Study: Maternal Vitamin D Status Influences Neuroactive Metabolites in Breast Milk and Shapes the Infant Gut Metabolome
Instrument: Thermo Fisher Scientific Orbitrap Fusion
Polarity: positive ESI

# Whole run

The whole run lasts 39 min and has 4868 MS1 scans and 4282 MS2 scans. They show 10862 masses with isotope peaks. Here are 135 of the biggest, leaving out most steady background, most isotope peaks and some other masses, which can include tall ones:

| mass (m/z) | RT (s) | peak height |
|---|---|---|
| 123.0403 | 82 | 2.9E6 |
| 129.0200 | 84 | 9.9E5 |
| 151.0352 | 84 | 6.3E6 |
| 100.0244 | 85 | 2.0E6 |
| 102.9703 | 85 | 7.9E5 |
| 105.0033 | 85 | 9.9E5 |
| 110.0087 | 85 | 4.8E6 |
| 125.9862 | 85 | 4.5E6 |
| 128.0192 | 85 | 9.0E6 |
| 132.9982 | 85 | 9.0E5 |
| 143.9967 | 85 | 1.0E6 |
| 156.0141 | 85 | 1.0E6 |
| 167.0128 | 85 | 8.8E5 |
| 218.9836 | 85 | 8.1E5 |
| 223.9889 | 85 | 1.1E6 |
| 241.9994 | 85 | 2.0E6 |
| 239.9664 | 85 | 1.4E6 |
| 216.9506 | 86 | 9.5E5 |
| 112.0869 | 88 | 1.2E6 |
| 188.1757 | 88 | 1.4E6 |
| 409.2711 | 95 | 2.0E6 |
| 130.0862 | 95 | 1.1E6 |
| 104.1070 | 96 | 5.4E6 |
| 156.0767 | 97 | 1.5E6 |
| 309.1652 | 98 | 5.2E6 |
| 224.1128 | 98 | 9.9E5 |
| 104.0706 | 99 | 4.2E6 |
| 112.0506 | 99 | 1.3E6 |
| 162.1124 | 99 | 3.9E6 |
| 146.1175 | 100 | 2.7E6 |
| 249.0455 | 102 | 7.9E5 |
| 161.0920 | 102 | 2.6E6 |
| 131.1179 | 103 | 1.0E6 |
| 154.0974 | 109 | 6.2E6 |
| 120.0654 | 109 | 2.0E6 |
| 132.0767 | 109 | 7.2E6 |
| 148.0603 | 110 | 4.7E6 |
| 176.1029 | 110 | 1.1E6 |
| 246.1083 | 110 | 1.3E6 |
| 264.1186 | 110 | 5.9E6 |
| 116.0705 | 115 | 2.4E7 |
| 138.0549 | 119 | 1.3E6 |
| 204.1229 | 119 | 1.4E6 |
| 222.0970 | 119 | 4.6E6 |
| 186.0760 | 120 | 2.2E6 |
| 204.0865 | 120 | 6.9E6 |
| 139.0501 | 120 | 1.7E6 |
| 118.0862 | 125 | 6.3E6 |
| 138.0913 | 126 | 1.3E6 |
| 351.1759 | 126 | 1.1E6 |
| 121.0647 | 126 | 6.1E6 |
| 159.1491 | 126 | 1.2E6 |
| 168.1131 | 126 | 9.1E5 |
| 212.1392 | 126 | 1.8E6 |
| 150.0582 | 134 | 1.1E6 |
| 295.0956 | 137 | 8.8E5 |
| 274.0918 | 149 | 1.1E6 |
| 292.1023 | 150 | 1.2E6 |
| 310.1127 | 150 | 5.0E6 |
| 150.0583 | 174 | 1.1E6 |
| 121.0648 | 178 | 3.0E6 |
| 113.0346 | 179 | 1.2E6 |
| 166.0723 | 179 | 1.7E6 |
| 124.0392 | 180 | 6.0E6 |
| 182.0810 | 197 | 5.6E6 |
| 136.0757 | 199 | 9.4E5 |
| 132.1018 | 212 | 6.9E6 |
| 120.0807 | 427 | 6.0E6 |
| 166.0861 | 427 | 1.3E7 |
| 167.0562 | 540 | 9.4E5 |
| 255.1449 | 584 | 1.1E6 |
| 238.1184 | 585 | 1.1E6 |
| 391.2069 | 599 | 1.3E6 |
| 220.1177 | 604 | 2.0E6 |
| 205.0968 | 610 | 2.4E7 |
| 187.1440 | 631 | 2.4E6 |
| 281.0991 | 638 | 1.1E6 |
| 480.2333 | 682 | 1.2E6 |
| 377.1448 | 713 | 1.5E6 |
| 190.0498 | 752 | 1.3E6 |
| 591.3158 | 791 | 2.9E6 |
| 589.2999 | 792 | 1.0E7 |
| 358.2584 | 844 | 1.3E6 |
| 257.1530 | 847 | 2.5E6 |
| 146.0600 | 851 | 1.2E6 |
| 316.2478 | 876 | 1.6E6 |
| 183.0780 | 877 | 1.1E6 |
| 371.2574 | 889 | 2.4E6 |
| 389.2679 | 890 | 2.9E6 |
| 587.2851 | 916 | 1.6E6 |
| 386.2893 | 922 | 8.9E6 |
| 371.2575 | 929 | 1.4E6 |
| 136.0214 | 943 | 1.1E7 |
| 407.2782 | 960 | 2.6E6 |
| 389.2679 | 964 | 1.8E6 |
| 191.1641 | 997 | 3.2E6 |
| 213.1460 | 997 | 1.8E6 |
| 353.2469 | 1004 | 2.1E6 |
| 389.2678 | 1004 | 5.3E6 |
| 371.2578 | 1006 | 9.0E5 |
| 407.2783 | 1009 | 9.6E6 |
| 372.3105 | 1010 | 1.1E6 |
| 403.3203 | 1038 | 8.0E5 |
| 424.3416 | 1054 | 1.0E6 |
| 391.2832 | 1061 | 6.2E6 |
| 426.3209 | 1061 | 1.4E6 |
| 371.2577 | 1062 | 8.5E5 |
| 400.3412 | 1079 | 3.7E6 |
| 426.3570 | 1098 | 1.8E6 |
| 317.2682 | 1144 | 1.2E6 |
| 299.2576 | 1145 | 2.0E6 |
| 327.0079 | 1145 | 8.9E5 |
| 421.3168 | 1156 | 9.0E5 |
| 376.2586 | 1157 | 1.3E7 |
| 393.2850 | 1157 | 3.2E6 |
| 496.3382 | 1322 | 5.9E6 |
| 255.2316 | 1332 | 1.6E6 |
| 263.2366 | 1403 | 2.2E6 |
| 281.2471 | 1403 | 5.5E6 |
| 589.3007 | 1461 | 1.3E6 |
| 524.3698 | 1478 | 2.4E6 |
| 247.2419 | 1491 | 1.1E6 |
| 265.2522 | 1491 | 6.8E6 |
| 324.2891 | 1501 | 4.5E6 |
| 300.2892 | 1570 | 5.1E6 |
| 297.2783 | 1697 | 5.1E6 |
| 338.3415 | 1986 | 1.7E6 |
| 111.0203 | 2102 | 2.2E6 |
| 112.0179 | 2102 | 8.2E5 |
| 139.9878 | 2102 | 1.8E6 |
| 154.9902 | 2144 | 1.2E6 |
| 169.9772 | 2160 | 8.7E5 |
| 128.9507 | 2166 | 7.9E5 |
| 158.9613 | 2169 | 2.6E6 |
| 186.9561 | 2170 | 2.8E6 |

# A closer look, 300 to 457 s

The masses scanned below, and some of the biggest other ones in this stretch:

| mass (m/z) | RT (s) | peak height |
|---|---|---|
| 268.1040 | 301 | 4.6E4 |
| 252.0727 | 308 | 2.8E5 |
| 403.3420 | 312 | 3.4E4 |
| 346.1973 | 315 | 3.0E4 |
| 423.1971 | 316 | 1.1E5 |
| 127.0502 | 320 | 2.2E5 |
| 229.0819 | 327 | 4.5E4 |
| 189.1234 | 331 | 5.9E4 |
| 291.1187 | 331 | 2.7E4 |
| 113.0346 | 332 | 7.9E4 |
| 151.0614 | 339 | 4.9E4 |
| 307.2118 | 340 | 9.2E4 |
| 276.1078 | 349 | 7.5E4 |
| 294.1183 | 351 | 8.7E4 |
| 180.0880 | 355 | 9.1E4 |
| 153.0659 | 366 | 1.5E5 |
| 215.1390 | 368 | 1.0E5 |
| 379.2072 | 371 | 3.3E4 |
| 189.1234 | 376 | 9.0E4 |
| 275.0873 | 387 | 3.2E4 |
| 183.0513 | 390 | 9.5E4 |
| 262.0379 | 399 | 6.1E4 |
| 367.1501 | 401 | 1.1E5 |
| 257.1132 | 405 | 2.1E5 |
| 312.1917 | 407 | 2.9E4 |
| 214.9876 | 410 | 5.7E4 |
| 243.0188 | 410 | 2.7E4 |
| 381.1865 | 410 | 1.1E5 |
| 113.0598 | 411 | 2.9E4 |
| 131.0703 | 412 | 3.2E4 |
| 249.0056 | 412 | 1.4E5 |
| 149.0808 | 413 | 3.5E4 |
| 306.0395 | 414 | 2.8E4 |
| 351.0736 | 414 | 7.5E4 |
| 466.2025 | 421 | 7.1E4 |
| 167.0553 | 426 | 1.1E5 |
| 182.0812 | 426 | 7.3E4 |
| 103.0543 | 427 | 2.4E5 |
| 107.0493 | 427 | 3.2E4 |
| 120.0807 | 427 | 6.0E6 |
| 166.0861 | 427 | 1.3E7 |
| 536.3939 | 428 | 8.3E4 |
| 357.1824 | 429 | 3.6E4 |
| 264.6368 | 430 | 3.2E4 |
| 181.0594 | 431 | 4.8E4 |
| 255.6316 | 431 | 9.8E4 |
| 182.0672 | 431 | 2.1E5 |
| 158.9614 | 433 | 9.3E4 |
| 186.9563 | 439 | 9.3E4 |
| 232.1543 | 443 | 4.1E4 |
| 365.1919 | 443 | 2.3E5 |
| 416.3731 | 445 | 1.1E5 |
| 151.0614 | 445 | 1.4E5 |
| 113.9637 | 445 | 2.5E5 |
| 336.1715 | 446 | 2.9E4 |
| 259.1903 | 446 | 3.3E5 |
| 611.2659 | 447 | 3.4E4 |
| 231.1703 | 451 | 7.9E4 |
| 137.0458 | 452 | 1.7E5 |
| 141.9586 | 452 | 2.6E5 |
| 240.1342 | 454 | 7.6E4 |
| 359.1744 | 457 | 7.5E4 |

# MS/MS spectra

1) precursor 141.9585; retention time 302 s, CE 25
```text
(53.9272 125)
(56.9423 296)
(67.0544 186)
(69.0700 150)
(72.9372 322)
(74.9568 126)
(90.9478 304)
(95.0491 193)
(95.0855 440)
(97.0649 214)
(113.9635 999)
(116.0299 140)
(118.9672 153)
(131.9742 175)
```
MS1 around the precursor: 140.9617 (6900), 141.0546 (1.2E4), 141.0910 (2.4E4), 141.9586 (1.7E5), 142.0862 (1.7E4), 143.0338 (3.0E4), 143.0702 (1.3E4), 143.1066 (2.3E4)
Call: Reads as inorganic or metal-containing ion. (p = 0.80)

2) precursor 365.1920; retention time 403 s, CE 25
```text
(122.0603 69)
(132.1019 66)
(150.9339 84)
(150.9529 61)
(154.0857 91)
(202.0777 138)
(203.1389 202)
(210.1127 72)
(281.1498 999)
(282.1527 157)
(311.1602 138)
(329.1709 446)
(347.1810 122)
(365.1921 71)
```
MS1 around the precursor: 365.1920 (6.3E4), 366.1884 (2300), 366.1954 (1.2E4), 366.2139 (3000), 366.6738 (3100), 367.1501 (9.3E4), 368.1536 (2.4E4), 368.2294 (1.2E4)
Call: C15H29N2O8+; most likely C15H28N2O8 as [M+H]+. No structure assigned. (p = 0.81)

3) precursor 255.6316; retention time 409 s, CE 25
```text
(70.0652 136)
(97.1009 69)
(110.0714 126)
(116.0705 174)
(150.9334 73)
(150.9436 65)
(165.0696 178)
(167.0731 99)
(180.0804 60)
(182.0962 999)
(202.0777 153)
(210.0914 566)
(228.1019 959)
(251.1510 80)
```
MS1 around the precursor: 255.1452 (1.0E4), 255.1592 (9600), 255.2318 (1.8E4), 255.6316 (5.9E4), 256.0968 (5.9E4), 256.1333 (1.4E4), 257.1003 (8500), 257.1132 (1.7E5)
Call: No annotation. The spectrum may be mixed.

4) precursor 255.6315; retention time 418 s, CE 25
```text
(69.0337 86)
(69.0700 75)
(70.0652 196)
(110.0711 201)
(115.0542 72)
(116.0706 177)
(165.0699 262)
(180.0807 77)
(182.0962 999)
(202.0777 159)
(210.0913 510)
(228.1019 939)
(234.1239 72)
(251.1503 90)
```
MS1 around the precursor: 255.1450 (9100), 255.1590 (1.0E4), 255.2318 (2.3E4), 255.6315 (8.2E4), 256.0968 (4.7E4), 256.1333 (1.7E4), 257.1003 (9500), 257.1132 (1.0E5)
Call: Unassigned. The spectrum may be mixed.

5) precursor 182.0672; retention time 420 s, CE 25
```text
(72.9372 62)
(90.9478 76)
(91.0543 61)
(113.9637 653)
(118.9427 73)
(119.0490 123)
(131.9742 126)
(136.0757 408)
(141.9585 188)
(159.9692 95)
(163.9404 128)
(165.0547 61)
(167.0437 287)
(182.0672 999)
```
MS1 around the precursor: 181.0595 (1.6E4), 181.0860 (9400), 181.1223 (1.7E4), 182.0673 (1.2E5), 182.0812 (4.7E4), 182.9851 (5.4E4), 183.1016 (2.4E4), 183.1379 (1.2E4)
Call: Ion formula probably C6H8N5O2+. The call may need more than this one scan.

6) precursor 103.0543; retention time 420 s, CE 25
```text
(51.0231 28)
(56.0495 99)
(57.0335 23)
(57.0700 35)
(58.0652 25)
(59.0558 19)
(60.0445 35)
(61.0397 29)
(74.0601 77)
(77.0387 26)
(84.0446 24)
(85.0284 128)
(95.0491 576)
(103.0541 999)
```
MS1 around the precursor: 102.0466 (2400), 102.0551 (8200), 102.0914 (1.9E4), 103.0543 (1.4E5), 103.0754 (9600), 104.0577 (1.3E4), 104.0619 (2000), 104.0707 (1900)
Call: Ion formula probably C8H7+. May be an in-source fragment.

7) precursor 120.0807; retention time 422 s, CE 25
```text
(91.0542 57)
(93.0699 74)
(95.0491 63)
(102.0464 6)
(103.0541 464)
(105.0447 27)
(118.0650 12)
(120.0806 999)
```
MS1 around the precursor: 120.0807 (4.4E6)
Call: The ion is C8H10N+. May be an in-source fragment. (p = 1.00)

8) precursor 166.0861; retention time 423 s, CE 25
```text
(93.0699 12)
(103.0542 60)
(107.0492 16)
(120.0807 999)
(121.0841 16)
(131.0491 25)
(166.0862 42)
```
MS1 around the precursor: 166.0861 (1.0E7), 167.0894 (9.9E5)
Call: Neutral formula C9H11NO2 ([M+H]+); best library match Phenylalanine, SMILES C(=O)(O)C(N)Cc1ccccc1. Regioisomers cannot be ruled out by MS2. Belongs to Carboxylic acids and derivatives.

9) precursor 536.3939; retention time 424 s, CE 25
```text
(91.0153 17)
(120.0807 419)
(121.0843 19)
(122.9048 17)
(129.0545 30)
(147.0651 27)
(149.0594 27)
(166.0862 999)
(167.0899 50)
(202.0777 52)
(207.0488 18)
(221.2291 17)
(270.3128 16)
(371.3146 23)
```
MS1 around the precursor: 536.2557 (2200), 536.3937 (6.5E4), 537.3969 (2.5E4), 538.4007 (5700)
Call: The ion is best explained as C31H54NO6+.

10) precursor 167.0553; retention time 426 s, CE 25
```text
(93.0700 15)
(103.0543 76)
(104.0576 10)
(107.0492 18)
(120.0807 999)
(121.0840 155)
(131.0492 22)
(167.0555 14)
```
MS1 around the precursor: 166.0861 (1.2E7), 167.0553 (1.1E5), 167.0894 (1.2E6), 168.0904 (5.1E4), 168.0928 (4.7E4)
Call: Reads as siloxane background ion. This scan alone may not settle the call. (p = 0.93) The spectrum may be mixed.

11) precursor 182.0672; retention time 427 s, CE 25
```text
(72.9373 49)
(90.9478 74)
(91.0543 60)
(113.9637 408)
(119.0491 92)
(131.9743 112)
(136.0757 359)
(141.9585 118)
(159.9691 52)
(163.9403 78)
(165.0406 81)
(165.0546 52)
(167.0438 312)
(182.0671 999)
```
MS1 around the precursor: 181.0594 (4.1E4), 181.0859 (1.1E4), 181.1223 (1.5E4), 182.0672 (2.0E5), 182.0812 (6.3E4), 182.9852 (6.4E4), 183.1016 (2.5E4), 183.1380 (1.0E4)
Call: Ion formula probably C6H8N5O2+. The call may need more than this one scan.

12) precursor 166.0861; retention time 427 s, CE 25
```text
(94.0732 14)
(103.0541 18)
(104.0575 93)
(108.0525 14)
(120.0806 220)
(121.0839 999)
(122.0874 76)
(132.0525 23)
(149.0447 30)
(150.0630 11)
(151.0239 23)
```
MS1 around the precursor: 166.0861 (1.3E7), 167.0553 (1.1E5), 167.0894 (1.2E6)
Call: The ion is C9H12NO2+. Much of the strong signal is not assigned to this ion.

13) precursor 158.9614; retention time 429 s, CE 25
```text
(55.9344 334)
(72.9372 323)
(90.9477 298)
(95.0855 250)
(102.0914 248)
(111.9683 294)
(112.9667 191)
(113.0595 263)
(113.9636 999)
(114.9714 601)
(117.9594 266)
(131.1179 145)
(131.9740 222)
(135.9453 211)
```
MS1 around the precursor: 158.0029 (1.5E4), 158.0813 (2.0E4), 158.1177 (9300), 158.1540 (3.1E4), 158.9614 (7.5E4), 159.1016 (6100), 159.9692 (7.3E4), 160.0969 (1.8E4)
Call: Reads as salt cluster ion. (p = 0.80)

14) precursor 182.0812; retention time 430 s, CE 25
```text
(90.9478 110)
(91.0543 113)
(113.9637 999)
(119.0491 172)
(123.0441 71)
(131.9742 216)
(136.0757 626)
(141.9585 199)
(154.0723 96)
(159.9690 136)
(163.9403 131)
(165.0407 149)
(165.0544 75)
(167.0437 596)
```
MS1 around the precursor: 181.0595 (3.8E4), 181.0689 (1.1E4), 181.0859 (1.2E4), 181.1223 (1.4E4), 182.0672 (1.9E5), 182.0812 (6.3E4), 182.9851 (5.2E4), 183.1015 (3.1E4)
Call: The ion is C9H12NO3+. The spectrum may be mixed.

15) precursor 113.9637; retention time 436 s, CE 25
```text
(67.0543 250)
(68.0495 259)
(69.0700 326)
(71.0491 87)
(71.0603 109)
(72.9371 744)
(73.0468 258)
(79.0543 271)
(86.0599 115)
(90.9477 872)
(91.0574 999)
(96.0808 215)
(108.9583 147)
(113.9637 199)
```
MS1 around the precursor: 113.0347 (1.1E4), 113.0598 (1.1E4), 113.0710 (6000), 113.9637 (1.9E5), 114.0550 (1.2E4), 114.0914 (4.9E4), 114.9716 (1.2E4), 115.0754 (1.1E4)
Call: Unknown.

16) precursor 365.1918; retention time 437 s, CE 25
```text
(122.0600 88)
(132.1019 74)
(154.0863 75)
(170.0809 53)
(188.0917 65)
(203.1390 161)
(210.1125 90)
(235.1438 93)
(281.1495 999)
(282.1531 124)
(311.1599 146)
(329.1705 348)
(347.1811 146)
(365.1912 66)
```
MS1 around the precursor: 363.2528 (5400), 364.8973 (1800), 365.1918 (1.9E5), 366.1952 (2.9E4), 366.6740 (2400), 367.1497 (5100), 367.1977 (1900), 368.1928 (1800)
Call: C15H29N2O8+; most likely C15H28N2O8 as [M+H]+. No structure assigned. (p = 0.83)

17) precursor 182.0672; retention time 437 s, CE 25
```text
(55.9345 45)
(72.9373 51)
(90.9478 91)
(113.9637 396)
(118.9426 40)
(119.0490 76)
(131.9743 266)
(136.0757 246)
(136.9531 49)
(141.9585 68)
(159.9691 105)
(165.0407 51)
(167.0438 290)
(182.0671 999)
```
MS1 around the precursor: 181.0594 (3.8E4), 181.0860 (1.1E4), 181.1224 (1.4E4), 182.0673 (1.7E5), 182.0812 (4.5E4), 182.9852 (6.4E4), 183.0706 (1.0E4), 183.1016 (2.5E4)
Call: Ion formula probably C6H8N5O2+. The call may need more than this one scan.

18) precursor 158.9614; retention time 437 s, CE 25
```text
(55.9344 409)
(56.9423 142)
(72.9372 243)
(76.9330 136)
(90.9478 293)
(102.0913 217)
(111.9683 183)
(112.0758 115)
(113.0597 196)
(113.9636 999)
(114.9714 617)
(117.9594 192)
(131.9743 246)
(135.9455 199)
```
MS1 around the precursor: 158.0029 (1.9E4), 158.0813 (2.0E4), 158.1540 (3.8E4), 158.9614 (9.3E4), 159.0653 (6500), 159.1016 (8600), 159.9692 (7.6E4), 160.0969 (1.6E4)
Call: Reads as salt cluster ion. (p = 0.80)

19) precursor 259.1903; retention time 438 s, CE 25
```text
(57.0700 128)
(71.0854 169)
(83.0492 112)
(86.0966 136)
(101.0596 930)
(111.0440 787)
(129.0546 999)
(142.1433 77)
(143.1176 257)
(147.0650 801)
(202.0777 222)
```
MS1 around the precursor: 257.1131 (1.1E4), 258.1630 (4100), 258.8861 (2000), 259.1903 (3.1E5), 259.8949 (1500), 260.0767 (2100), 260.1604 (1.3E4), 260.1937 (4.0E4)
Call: Small ions: 147.0650 C6H11O4+, 129.0546 C6H9O3+, 101.0596 C5H9O2+, 86.0966 C5H12N+, 71.0854 C5H11+.

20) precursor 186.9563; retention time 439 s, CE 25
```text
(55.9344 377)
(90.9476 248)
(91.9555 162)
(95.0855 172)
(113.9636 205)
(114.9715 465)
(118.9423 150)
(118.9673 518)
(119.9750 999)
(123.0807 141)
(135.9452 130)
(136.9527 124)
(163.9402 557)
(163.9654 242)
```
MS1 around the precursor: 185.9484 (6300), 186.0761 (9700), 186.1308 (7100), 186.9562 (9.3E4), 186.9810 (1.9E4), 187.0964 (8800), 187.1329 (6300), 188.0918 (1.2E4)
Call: Reads as inorganic or metal-containing ion. (p = 0.80)

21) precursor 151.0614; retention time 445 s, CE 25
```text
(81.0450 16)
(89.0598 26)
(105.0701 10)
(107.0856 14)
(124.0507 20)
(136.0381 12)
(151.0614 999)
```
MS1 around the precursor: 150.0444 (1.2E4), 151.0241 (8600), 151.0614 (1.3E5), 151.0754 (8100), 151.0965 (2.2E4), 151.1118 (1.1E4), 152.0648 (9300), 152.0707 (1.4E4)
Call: The ion is C6H7N4O+.

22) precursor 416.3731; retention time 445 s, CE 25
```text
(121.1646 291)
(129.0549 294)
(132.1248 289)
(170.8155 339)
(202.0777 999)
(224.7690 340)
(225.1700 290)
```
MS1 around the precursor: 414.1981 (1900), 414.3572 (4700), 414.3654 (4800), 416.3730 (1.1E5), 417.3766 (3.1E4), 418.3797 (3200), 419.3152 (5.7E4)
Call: Ion formula probably C24H50NO4+. Much of the strong signal is not assigned to this ion.

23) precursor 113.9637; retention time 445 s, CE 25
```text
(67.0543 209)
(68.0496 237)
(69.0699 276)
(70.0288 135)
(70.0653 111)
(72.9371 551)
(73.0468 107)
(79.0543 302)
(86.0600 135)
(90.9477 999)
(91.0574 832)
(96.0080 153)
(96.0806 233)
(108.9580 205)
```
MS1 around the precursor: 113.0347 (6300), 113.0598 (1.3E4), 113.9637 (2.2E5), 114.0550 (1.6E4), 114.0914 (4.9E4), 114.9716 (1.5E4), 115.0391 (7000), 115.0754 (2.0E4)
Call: Unassigned.

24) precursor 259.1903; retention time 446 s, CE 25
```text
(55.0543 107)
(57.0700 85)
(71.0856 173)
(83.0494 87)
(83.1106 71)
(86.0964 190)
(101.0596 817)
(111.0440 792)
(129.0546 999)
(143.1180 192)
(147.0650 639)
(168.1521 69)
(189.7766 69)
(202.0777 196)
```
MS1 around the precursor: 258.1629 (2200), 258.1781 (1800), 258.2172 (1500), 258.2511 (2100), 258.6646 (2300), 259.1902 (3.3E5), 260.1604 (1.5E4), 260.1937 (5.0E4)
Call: Small ions: 147.0650 C6H11O4+, 129.0546 C6H9O3+, 101.0596 C5H9O2+, 86.0964 C5H12N+, 71.0856 C5H11+. Often a marker: 86.0964 (leucine or isoleucine immonium); isomers are possible.

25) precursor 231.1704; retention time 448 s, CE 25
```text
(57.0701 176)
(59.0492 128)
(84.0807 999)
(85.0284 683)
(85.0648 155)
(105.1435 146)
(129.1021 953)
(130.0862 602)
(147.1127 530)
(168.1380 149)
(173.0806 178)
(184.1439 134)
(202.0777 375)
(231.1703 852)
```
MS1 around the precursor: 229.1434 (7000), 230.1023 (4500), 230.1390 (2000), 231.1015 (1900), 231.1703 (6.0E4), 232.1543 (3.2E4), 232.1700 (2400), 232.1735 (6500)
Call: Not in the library, but it fragments like Lys-C9:0 (CCCCCCCCC(=O)NC(CCCCN)C(=O)O) offset by -56.0626 = -C4H8. Likely C11H22N2O3, observed as [M+H]+. The scaffold is a hypothesis.

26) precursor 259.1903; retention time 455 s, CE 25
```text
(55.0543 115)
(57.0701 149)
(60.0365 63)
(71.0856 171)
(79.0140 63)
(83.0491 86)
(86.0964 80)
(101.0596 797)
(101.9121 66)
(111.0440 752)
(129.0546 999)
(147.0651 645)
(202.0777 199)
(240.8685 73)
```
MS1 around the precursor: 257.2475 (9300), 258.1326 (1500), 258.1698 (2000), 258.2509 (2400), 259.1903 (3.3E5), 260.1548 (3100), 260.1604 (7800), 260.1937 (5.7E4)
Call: [M+H]+ of C14H26O4; probably Mono(2-ethylhexyl) adipate, CCCCC(CC)COC(=O)CCCCC(=O)O or a near isomer. (p = 0.82). Likely class: Fatty Acyls.
Structure candidates for C14H26O4 [M+H]+, most likely first:
0.20 Mono(2-ethylhexyl) adipate, CCCCC(CC)COC(=O)CCCCC(=O)O
0.04 Diisobutyl adipate, CC(C)COC(=O)CCCCC(=O)OCC(C)C
0.76 not listed

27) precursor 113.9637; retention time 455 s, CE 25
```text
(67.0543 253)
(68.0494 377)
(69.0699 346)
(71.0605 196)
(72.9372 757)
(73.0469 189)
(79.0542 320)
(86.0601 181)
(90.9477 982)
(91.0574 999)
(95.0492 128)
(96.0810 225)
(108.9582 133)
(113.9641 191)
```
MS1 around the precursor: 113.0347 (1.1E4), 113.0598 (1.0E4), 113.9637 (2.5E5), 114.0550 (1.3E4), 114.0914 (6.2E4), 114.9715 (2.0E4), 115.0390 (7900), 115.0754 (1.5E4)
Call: Not annotated.

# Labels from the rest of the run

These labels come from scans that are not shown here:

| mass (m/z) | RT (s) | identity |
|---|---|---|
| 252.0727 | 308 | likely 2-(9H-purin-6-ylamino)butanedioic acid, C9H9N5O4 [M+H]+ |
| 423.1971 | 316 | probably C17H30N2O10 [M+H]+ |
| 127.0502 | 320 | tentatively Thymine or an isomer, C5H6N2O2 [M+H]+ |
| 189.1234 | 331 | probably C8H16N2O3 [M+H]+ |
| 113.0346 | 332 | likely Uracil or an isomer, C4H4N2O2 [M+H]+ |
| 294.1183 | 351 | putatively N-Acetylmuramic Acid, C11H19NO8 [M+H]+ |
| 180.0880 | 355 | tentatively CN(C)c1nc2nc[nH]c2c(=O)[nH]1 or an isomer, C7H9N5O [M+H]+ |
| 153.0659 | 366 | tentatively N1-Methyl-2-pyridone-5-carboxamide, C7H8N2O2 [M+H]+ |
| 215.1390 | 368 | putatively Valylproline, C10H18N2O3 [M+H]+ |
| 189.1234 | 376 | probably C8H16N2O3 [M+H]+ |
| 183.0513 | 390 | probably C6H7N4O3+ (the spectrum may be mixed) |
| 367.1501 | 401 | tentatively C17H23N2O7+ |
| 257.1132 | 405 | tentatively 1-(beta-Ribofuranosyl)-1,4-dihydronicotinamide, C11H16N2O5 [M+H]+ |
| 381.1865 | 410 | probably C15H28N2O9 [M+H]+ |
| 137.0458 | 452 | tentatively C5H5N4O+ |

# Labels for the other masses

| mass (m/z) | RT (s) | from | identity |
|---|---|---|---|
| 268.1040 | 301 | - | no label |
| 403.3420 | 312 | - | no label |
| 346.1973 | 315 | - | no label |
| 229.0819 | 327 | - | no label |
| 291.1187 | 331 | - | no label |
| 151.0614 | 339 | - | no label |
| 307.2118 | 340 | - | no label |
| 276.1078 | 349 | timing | probably [M+H-H2O]+ of the molecule that gives 294.1183 (putatively N-Acetylmuramic Acid) |
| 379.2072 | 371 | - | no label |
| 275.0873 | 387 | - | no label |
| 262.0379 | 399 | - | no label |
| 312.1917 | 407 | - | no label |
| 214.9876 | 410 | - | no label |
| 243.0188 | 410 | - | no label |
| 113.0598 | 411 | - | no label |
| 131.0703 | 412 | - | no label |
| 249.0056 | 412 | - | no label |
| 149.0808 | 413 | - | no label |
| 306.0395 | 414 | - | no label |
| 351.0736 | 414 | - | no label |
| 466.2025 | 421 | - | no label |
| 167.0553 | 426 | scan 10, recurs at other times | probably a siloxane background ion (perhaps background, or a peak's tail) |
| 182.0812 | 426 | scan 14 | probably C9H12NO3+ (the spectrum may be mixed) |
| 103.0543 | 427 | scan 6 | tentatively C8H7+ |
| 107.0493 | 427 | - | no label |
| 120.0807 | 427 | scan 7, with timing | C8H10N+, probably an in-source fragment of the molecule that gives 166.0861 (putatively Phenylalanine) |
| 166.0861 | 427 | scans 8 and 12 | putatively Phenylalanine, C9H11NO2 [M+H]+ |
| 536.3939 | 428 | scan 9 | C31H54NO6+ |
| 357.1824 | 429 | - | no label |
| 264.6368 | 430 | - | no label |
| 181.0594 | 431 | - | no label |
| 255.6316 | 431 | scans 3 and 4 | no label |
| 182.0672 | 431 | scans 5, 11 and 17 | tentatively C6H8N5O2+ |
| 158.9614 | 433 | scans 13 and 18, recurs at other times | probably a salt cluster ion (perhaps background, or a peak's tail) |
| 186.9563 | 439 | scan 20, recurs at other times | probably an inorganic or metal-containing ion (perhaps background, or a peak's tail) |
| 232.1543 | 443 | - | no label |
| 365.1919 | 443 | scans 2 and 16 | probably C15H28N2O8 [M+H]+ |
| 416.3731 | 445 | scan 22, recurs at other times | tentatively C24H50NO4+ (the spectrum may be mixed) (perhaps background, or a peak's tail) |
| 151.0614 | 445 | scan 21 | probably C6H7N4O+ |
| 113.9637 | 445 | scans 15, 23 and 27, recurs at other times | no label (perhaps background, or a peak's tail) |
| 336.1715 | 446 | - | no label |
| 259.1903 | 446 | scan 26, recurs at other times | likely Mono(2-ethylhexyl) adipate or an isomer, C14H26O4 [M+H]+, usually a lab contaminant (perhaps background, or a peak's tail) |
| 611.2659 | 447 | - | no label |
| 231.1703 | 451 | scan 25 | probably C11H22N2O3 [M+H]+ |
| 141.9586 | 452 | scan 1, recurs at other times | probably an inorganic or metal-containing ion (perhaps background, or a peak's tail) |
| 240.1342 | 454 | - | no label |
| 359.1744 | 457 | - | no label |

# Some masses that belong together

- At 351 s, 2 masses probably come from one molecule, putatively N-Acetylmuramic Acid (C11H19NO8): 294.1183 [M+H]+ and 276.1078 [M+H-H2O]+.
- At 427 s, 2 masses probably come from one molecule, putatively Phenylalanine (C9H11NO2): 166.0861 [M+H]+ and 120.0807 fragment.